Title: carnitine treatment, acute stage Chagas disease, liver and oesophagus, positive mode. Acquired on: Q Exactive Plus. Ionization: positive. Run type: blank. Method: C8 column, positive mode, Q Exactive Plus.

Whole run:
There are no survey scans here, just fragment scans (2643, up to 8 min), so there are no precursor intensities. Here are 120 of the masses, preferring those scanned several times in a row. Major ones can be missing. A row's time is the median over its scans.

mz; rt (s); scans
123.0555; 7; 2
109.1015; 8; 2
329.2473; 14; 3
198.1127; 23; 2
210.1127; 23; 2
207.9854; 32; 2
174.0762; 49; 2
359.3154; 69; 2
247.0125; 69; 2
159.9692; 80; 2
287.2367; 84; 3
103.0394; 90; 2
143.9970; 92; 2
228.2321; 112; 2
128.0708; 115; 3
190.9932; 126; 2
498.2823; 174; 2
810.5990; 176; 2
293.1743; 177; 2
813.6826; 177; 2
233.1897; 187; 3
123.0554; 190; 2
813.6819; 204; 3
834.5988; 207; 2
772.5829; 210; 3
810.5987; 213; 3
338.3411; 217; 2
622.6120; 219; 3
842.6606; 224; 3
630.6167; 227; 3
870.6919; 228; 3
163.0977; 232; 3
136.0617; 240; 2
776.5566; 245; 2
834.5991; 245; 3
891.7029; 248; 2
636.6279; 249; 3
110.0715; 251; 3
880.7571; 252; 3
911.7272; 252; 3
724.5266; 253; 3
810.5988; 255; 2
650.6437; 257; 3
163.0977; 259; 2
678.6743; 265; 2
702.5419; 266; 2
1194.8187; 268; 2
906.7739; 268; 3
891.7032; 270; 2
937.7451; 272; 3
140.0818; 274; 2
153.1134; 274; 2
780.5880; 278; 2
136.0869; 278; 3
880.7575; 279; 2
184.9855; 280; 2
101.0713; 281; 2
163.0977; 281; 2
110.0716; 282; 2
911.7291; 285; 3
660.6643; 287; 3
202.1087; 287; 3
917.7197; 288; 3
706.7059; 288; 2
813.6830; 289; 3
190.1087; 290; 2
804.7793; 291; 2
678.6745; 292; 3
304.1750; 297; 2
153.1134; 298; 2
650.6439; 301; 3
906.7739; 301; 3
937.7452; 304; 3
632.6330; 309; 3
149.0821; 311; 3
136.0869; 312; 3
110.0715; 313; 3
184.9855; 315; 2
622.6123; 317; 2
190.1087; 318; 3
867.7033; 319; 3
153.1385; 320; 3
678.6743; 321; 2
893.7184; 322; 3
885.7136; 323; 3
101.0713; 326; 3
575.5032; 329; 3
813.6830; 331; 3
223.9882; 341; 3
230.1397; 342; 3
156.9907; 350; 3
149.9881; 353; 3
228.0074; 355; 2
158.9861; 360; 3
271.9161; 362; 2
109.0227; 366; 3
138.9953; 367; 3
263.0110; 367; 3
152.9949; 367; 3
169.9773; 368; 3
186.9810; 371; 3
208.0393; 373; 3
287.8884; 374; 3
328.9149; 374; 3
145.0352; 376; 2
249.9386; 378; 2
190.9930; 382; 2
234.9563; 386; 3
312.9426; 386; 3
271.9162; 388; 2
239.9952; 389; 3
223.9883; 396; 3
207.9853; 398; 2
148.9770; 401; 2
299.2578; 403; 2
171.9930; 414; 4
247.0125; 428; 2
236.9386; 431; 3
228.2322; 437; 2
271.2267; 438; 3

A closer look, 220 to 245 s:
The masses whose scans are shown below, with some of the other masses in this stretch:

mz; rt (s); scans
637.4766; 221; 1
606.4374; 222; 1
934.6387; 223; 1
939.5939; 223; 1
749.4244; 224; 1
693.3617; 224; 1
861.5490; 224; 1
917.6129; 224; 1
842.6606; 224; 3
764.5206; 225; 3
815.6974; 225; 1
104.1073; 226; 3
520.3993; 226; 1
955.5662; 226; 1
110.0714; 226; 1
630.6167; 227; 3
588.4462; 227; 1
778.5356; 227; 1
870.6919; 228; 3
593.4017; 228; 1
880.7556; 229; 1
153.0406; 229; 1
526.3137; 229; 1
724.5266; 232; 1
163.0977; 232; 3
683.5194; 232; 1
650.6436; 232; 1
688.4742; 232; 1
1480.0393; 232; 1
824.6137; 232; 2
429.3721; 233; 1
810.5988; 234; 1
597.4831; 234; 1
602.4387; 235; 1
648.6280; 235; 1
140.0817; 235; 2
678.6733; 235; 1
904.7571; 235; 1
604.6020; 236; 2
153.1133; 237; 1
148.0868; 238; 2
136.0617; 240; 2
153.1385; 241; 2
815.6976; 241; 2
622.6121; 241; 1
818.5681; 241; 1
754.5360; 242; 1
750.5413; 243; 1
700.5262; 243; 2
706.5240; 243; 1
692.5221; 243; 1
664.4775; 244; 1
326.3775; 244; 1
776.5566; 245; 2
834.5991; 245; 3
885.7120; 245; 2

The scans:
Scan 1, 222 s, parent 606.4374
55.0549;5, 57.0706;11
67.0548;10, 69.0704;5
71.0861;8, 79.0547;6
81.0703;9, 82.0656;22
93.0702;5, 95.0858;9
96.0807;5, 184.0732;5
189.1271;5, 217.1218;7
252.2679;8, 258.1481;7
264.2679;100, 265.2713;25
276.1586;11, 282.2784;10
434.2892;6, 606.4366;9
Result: Fragments with one fitting formula: 95.0858 C7H11+, 93.0702 C7H9+, 82.0656 C5H8N+, 81.0703 C6H9+, 79.0547 C6H7+, 71.0861 C5H11+, 67.0548 C5H7+, 57.0706 C4H9+, 55.0549 C4H7+.

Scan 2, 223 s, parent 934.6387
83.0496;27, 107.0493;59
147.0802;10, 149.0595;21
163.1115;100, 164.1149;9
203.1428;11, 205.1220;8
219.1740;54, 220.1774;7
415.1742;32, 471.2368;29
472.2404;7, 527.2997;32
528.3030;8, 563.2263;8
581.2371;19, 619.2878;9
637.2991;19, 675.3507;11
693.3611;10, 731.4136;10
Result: Likely CC(C)(C)c1cc(CCC(=O)OCC(CO)(COC(=O)CCc2cc(C(C)(C)C)c(O)c(C(C)(C)C)c2)COC(=O)CCc2cc(C(C)(C)C)c(O)c(C(C)(C)C)c2)cc(C(C)(C)C)c1O (C56H84O10, [M+NH4]+). Likely class: Benzene and substituted derivatives.
Ranked candidates for C56H84O10 [M+NH4]+: CC(C)(C)c1cc(CCC(=O)OCC(CO)(COC(=O)CCc2cc(C(C)(C)C)c(O)c(C(C)(C)C)c2)COC(=O)CCc2cc(C(C)(C)C)c(O)c(C(C)(C)C)c2)cc(C(C)(C)C)c1O 75%; other 25%
Fragment ions: 83.0496: C5H7O+; 107.0493: C7H7O+ hydroxybenzyl; 147.0802: C10H11O+; 149.0595: C9H9O2+; 163.1115: C11H15O+; 203.1428: C14H19O+; 205.1220: C13H17O2+; 219.1740: C15H23O+; 415.1742: C23H27O7+; 471.2368: C27H35O7+; 527.2997: C31H43O7+; 581.2371: C32H37O10+

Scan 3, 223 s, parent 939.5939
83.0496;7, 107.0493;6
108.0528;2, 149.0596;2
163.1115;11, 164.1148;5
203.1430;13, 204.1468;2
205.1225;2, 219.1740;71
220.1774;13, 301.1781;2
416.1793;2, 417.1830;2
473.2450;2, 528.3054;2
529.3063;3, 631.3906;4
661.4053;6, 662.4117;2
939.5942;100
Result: Comes out with scan 2, and together they fit one molecule, C56H84O10, as [M+NH4]+ there and [M+Na]+ here. [M+Na]+ of C56H84O10; best candidate, uncertain: CC(C)(C)c1cc(CCC(=O)OCC(CO)(COC(=O)CCc2cc(C(C)(C)C)c(O)c(C(C)(C)C)c2)COC(=O)CCc2cc(C(C)(C)C)c(O)c(C(C)(C)C)c2)cc(C(C)(C)C)c1O.
Ranked candidates for C56H84O10 [M+Na]+: CC(C)(C)c1cc(CCC(=O)OCC(CO)(COC(=O)CCc2cc(C(C)(C)C)c(O)c(C(C)(C)C)c2)COC(=O)CCc2cc(C(C)(C)C)c(O)c(C(C)(C)C)c2)cc(C(C)(C)C)c1O 65%; other 35%
Fragment ions: 83.0496: C5H7O+; 107.0493: C7H7O+; 163.1115: C11H15O+; 203.1430: C14H19O+; 219.1740: C15H23O+; 939.5942: C56H84NaO10+ (precursor)

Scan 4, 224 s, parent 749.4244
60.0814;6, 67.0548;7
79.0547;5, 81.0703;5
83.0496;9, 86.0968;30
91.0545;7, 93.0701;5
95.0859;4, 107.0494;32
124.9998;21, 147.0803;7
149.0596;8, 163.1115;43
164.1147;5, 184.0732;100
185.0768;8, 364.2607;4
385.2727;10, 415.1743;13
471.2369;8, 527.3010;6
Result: Fragments with one fitting formula: 107.0494 C7H7O+, 91.0545 C7H7+, 86.0968 C5H12N+, 83.0496 C5H7O+, 79.0547 C6H7+, 67.0548 C5H7+, 60.0814 C3H10N+.

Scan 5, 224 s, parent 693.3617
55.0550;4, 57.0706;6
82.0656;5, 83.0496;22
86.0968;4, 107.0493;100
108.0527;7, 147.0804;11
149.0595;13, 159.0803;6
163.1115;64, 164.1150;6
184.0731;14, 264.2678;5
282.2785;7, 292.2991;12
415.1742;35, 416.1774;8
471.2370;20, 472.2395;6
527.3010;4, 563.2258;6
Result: Fragments with one fitting formula: 107.0493 C7H7O+, 83.0496 C5H7O+, 57.0706 C4H9+.

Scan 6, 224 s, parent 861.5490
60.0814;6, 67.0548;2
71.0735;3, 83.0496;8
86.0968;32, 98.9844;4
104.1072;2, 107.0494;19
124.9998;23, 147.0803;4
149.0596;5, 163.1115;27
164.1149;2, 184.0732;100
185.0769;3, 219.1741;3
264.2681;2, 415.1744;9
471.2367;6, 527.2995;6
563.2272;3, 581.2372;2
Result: Fragments with one fitting formula: 107.0494 C7H7O+, 86.0968 C5H12N+, 83.0496 C5H7O+, 60.0814 C3H10N+.

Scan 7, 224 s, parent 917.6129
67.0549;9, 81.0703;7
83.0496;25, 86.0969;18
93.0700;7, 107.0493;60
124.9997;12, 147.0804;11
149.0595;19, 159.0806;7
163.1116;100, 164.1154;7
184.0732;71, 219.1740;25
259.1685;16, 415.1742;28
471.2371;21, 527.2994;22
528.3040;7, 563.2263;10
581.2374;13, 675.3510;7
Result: Comes out with scan 2, and together they fit one molecule, C56H84O10, as [M+NH4]+ there and [M+H]+ here. From this scan alone: Fragments with one fitting formula: 107.0493 C7H7O+, 93.0700 C7H9+, 86.0969 C5H12N+, 83.0496 C5H7O+, 81.0703 C6H9+, 67.0549 C5H7+.

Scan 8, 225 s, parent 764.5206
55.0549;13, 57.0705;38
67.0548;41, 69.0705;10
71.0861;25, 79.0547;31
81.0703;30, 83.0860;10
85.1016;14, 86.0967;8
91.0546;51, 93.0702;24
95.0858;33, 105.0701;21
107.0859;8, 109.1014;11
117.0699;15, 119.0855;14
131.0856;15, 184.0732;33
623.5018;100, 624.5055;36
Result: Composition C43H75NO8P+; not identified further. Likely class: Glycerophospholipids.
Fragment ions: 55.0549: C4H7+; 57.0705: C4H9+; 67.0548: C5H7+; 69.0705: C5H9+; 71.0861: C5H11+; 79.0547: C6H7+; 81.0703: C6H9+; 83.0860: C6H11+; 85.1016: C6H13+; 86.0967: C5H12N+; 91.0546: C7H7+; 93.0702: C7H9+; 95.0858: C7H11+; 105.0701: C8H9+; 107.0859: C8H11+; 109.1014: C8H13+; 117.0699: C9H9+; 119.0855: C9H11+; 131.0856: C10H11+; 184.0732: C5H15NO4P+

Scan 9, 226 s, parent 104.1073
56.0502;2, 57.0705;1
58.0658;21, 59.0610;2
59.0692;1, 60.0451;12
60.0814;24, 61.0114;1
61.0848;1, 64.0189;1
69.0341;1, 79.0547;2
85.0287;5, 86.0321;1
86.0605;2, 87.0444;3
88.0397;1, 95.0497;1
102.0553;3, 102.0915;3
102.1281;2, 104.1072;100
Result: Ion formula probably C5H14NO+.
Fragment ions: 56.0502: C3H6N+; 58.0658: C3H8N+; 60.0451: C2H6NO+; 60.0814: C3H10N+; 104.1072: C5H14NO+ (precursor)

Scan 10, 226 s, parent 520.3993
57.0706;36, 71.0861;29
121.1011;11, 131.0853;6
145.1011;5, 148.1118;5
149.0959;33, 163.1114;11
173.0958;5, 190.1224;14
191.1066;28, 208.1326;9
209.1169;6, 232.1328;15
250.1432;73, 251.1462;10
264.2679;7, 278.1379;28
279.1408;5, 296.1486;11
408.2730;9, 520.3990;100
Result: Ion formula probably C31H54NO5+.
Fragment ions: 57.0706: C4H9+; 71.0861: C5H11+; 121.1011: C9H13+; 131.0853: C10H11+; 145.1011: C11H13+; 148.1118: C10H14N+; 149.0959: C10H13O+; 163.1114: C11H15O+; 173.0958: C12H13O+; 190.1224: C12H16NO+; 191.1066: C12H15O2+; 208.1326: C12H18NO2+; 209.1169: C12H17O3+; 232.1328: C14H18NO2+; 296.1486: C15H22NO5+; 520.3990: C31H54NO5+ (precursor)

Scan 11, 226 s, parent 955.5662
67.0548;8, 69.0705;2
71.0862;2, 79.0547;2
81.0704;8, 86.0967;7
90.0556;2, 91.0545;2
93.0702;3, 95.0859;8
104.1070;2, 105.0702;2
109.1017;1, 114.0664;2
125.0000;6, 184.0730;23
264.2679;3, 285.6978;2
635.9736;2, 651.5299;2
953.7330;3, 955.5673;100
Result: Appears at about the same time as scan 2, and together they fit one molecule, C56H84O10, as [M+NH4]+ there and [M+K]+ here. From this scan alone: Fragments with one fitting formula: 114.0664 C4H8N3O+, 109.1017 C8H13+, 105.0702 C8H9+, 104.1070 C5H14NO+, 95.0859 C7H11+, 93.0702 C7H9+, 91.0545 C7H7+, 90.0556 C3H8NO2+, 86.0967 C5H12N+, 81.0704 C6H9+, 79.0547 C6H7+, 71.0862 C5H11+, 69.0705 C5H9+, 67.0548 C5H7+.

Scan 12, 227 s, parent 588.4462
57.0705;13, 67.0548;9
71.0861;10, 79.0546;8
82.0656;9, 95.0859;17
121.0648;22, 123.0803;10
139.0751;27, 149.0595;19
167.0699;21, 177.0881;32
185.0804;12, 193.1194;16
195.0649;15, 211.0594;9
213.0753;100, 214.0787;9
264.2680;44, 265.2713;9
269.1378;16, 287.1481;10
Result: Fragments with one fitting formula: 121.0648 C8H9O+, 95.0859 C7H11+, 82.0656 C5H8N+, 79.0546 C6H7+, 71.0861 C5H11+, 67.0548 C5H7+, 57.0705 C4H9+.

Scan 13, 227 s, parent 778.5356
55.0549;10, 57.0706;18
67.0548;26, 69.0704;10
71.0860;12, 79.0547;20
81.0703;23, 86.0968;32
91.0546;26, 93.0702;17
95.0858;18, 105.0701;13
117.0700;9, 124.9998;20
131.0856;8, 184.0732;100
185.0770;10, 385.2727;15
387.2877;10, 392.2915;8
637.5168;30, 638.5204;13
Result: Ion formula probably C44H77NO8P+.
Fragment ions: 55.0549: C4H7+; 57.0706: C4H9+; 67.0548: C5H7+; 69.0704: C5H9+; 71.0860: C5H11+; 79.0547: C6H7+; 81.0703: C6H9+; 86.0968: C5H12N+; 91.0546: C7H7+; 93.0702: C7H9+; 95.0858: C7H11+; 105.0701: C8H9+; 117.0700: C9H9+; 124.9998: C2H6O4P+; 131.0856: C10H11+; 184.0732: C5H15NO4P+; 385.2727: C18H42O6P+; 392.2915: C20H43NO4P+

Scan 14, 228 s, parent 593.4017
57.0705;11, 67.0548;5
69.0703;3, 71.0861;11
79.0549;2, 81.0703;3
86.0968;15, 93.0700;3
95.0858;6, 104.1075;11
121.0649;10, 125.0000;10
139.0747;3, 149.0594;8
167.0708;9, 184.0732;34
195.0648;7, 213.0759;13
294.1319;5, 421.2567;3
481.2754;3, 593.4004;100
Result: Fragments with one fitting formula: 121.0649 C8H9O+, 104.1075 C5H14NO+, 95.0858 C7H11+, 93.0700 C7H9+, 86.0968 C5H12N+, 81.0703 C6H9+, 79.0549 C6H7+, 71.0861 C5H11+, 69.0703 C5H9+, 67.0548 C5H7+, 57.0705 C4H9+. Often a marker: 104.1075 (choline); isomers are possible.

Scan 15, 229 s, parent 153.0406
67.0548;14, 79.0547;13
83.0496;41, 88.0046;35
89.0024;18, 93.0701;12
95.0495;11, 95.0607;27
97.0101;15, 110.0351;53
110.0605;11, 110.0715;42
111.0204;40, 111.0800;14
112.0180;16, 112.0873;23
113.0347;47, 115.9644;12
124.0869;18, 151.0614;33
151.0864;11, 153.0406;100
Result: Ion formula probably C5H5N4O2+. This scan alone may not settle the call.

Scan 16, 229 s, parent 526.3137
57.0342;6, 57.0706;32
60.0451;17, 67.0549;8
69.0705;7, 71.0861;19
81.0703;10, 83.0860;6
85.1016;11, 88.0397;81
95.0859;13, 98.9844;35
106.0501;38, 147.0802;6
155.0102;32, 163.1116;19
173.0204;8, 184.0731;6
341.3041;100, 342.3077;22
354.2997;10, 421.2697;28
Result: Composition C24H49NO9P+; not identified further. Likely class: Glycerophospholipids.
Fragment ions: 57.0342: C3H5O+; 57.0706: C4H9+; 60.0451: C2H6NO+; 67.0549: C5H7+; 69.0705: C5H9+; 71.0861: C5H11+; 81.0703: C6H9+; 83.0860: C6H11+; 85.1016: C6H13+; 88.0397: C3H6NO2+; 95.0859: C7H11+; 98.9844: H4O4P+; 106.0501: C3H8NO3+; 147.0802: C10H11O+; 155.0102: C3H8O5P+; 163.1116: C11H15O+; 173.0204: C3H10O6P+; 184.0731: C5H15NO4P+; 354.2997: C21H40NO3+

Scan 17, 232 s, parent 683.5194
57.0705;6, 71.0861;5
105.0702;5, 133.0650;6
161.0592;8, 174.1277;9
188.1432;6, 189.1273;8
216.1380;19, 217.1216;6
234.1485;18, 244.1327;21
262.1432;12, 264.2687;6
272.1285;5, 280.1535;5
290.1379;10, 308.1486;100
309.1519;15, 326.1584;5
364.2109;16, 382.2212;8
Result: Ion formula probably C38H71N2O8+.
Fragment ions: 57.0705: C4H9+; 71.0861: C5H11+; 105.0702: C8H9+; 133.0650: C9H9O+; 161.0592: C10H9O2+; 174.1277: C12H16N+; 188.1432: C13H18N+; 189.1273: C13H17O+; 216.1380: C14H18NO+; 234.1485: C14H20NO2+; 244.1327: C15H18NO2+; 262.1432: C15H20NO3+; 264.2687: C18H34N+; 272.1285: C16H18NO3+; 308.1486: C16H22NO5+

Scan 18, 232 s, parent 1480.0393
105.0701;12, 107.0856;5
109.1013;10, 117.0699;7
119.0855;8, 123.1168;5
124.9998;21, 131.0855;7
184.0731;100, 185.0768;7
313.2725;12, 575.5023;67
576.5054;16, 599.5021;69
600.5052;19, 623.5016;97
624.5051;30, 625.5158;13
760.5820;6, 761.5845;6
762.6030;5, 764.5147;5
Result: Composition C82H149N2O16P2+; not identified further. This ion alone may not settle the call. Some main peaks are unassigned, so the spectrum may be mixed.

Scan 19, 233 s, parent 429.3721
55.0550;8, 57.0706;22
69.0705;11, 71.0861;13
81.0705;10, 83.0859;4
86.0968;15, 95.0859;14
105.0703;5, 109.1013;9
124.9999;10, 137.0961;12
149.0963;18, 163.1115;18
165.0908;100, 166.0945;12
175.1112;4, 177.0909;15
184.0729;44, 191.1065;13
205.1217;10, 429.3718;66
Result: Fragments with one fitting formula: 149.0963 C10H13O+, 137.0961 C9H13O+, 109.1013 C8H13+, 95.0859 C7H11+, 86.0968 C5H12N+, 81.0705 C6H9+, 71.0861 C5H11+, 69.0705 C5H9+, 57.0706 C4H9+, 55.0550 C4H7+.

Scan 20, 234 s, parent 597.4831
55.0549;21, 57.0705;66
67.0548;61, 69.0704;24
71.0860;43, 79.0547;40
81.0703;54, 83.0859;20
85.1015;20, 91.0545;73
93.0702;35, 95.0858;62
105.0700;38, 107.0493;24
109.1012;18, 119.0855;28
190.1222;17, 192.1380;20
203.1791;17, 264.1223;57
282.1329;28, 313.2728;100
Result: Fragments with one fitting formula: 119.0855 C9H11+, 109.1012 C8H13+, 107.0493 C7H7O+, 105.0700 C8H9+, 95.0858 C7H11+, 93.0702 C7H9+, 91.0545 C7H7+, 85.1015 C6H13+, 83.0859 C6H11+, 81.0703 C6H9+, 79.0547 C6H7+, 71.0860 C5H11+, 69.0704 C5H9+, 67.0548 C5H7+, 57.0705 C4H9+, 55.0549 C4H7+. Often a marker: 91.0545 (benzyl or tropylium); isomers are possible.

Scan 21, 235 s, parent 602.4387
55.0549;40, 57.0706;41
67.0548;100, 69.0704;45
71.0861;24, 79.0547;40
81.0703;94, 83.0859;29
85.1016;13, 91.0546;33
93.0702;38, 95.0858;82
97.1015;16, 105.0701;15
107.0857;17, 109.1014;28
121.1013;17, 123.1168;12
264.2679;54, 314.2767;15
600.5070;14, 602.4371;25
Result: Ion formula probably C34H61NNaO6+. This ion alone may not settle the call.
Fragment ions: 55.0549: C4H7+; 57.0706: C4H9+; 67.0548: C5H7+; 69.0704: C5H9+; 71.0861: C5H11+; 79.0547: C6H7+; 81.0703: C6H9+; 83.0859: C6H11+; 85.1016: C6H13+; 91.0546: C7H7+; 93.0702: C7H9+; 95.0858: C7H11+; 97.1015: C7H13+; 105.0701: C8H9+; 107.0857: C8H11+; 109.1014: C8H13+; 121.1013: C9H13+; 123.1168: C9H15+; 602.4371: C34H61NNaO6+ (precursor)

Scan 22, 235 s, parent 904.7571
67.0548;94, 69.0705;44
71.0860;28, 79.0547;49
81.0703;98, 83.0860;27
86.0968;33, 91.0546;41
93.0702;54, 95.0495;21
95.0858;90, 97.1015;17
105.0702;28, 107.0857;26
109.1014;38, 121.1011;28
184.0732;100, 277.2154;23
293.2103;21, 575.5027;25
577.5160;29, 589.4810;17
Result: Fragments with one fitting formula: 121.1011 C9H13+, 109.1014 C8H13+, 107.0857 C8H11+, 105.0702 C8H9+, 97.1015 C7H13+, 95.0858 C7H11+, 95.0495 C6H7O+, 93.0702 C7H9+, 91.0546 C7H7+, 86.0968 C5H12N+, 83.0860 C6H11+, 81.0703 C6H9+, 79.0547 C6H7+, 71.0860 C5H11+, 69.0705 C5H9+, 67.0548 C5H7+. Often a marker: 91.0546 (benzyl or tropylium); isomers are possible.

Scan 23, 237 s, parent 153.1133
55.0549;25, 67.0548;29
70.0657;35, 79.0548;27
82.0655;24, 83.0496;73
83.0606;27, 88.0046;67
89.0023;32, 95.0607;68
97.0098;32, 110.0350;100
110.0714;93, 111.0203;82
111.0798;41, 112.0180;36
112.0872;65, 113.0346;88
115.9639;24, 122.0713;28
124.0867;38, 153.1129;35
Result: Composition C7H13N4+; not identified further.

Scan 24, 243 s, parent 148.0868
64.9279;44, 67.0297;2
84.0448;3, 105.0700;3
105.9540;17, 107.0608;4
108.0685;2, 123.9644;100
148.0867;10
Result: Ion formula probably C8H10N3+. May be an in-source fragment. Some main peaks are unassigned, so the spectrum may be mixed.

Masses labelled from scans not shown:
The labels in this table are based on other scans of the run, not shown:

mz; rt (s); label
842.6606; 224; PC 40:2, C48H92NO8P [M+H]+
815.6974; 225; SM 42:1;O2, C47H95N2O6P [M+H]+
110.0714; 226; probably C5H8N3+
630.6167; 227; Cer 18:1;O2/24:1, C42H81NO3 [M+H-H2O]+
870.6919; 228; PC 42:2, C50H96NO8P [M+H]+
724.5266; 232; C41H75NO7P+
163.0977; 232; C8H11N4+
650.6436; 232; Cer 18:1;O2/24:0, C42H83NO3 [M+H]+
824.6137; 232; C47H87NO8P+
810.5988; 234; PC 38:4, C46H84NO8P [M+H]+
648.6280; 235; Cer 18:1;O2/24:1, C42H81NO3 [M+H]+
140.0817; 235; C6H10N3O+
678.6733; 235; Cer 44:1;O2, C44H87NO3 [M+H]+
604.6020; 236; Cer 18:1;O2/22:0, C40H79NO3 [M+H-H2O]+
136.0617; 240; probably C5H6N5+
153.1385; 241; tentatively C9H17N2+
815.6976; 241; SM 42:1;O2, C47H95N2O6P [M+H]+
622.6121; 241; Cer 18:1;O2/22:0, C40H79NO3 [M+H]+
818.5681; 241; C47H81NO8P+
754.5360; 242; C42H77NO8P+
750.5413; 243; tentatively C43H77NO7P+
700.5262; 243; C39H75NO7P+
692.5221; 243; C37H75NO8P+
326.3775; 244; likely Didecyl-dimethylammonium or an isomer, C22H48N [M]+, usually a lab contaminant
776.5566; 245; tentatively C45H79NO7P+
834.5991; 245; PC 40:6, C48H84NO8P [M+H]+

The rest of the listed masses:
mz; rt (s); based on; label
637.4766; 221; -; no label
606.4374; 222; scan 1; no label
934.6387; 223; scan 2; likely CC(C)(C)c1cc(CCC(=O)OCC(CO)(COC(=O)CCc2cc(C(C)(C)C)c(O)c(C(C)(C)C)c2)COC(=O)CCc2cc(C(C)(C)C)c(O)c(C(C)(C)C)c2)cc(C(C)(C)C)c1O, C56H84O10 [M+NH4]+, usually a lab contaminant
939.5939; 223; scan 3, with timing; probably [M+Na]+ of the molecule that gives 934.6387 (C56H84O10), usually a lab contaminant
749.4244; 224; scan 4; no label
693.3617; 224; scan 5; no label
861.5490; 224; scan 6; no label
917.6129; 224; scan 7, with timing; probably [M+H]+ of the molecule that gives 934.6387 (C56H84O10), usually a lab contaminant
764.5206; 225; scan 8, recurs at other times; C43H75NO8P+ (perhaps background, or a peak's tail)
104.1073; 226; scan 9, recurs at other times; tentatively C5H14NO+ (perhaps background, or a peak's tail)
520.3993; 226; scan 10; tentatively C31H54NO5+
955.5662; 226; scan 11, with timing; probably [M+K]+ of the molecule that gives 934.6387 (C56H84O10), usually a lab contaminant
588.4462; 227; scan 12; no label
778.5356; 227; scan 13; tentatively C44H77NO8P+
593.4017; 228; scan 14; no label
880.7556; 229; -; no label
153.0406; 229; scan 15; tentatively C5H5N4O2+
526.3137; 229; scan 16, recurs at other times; C24H49NO9P+ (perhaps background, or a peak's tail)
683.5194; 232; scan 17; tentatively C38H71N2O8+
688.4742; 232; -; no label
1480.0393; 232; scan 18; probably C82H149N2O16P2+ (the spectrum may be mixed)
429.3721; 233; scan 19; no label
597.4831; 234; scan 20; no label
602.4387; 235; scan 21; tentatively C34H61NNaO6+
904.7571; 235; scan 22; no label
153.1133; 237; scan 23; probably C7H13N4+
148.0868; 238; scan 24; tentatively C8H10N3+ (the spectrum may be mixed)
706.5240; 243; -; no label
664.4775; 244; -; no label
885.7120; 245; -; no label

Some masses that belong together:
- At 223 s, 4 masses probably come from one molecule, likely CC(C)(C)c1cc(CCC(=O)OCC(CO)(COC(=O)CCc2cc(C(C)(C)C)c(O)c(C(C)(C)C)c2)COC(=O)CCc2cc(C(C)(C)C)c(O)c(C(C)(C)C)c2)cc(C(C)(C)C)c1O (C56H84O10), usually a lab contaminant: 934.6387 [M+NH4]+, 917.6129 [M+H]+, 939.5939 [M+Na]+ and 955.5662 [M+K]+.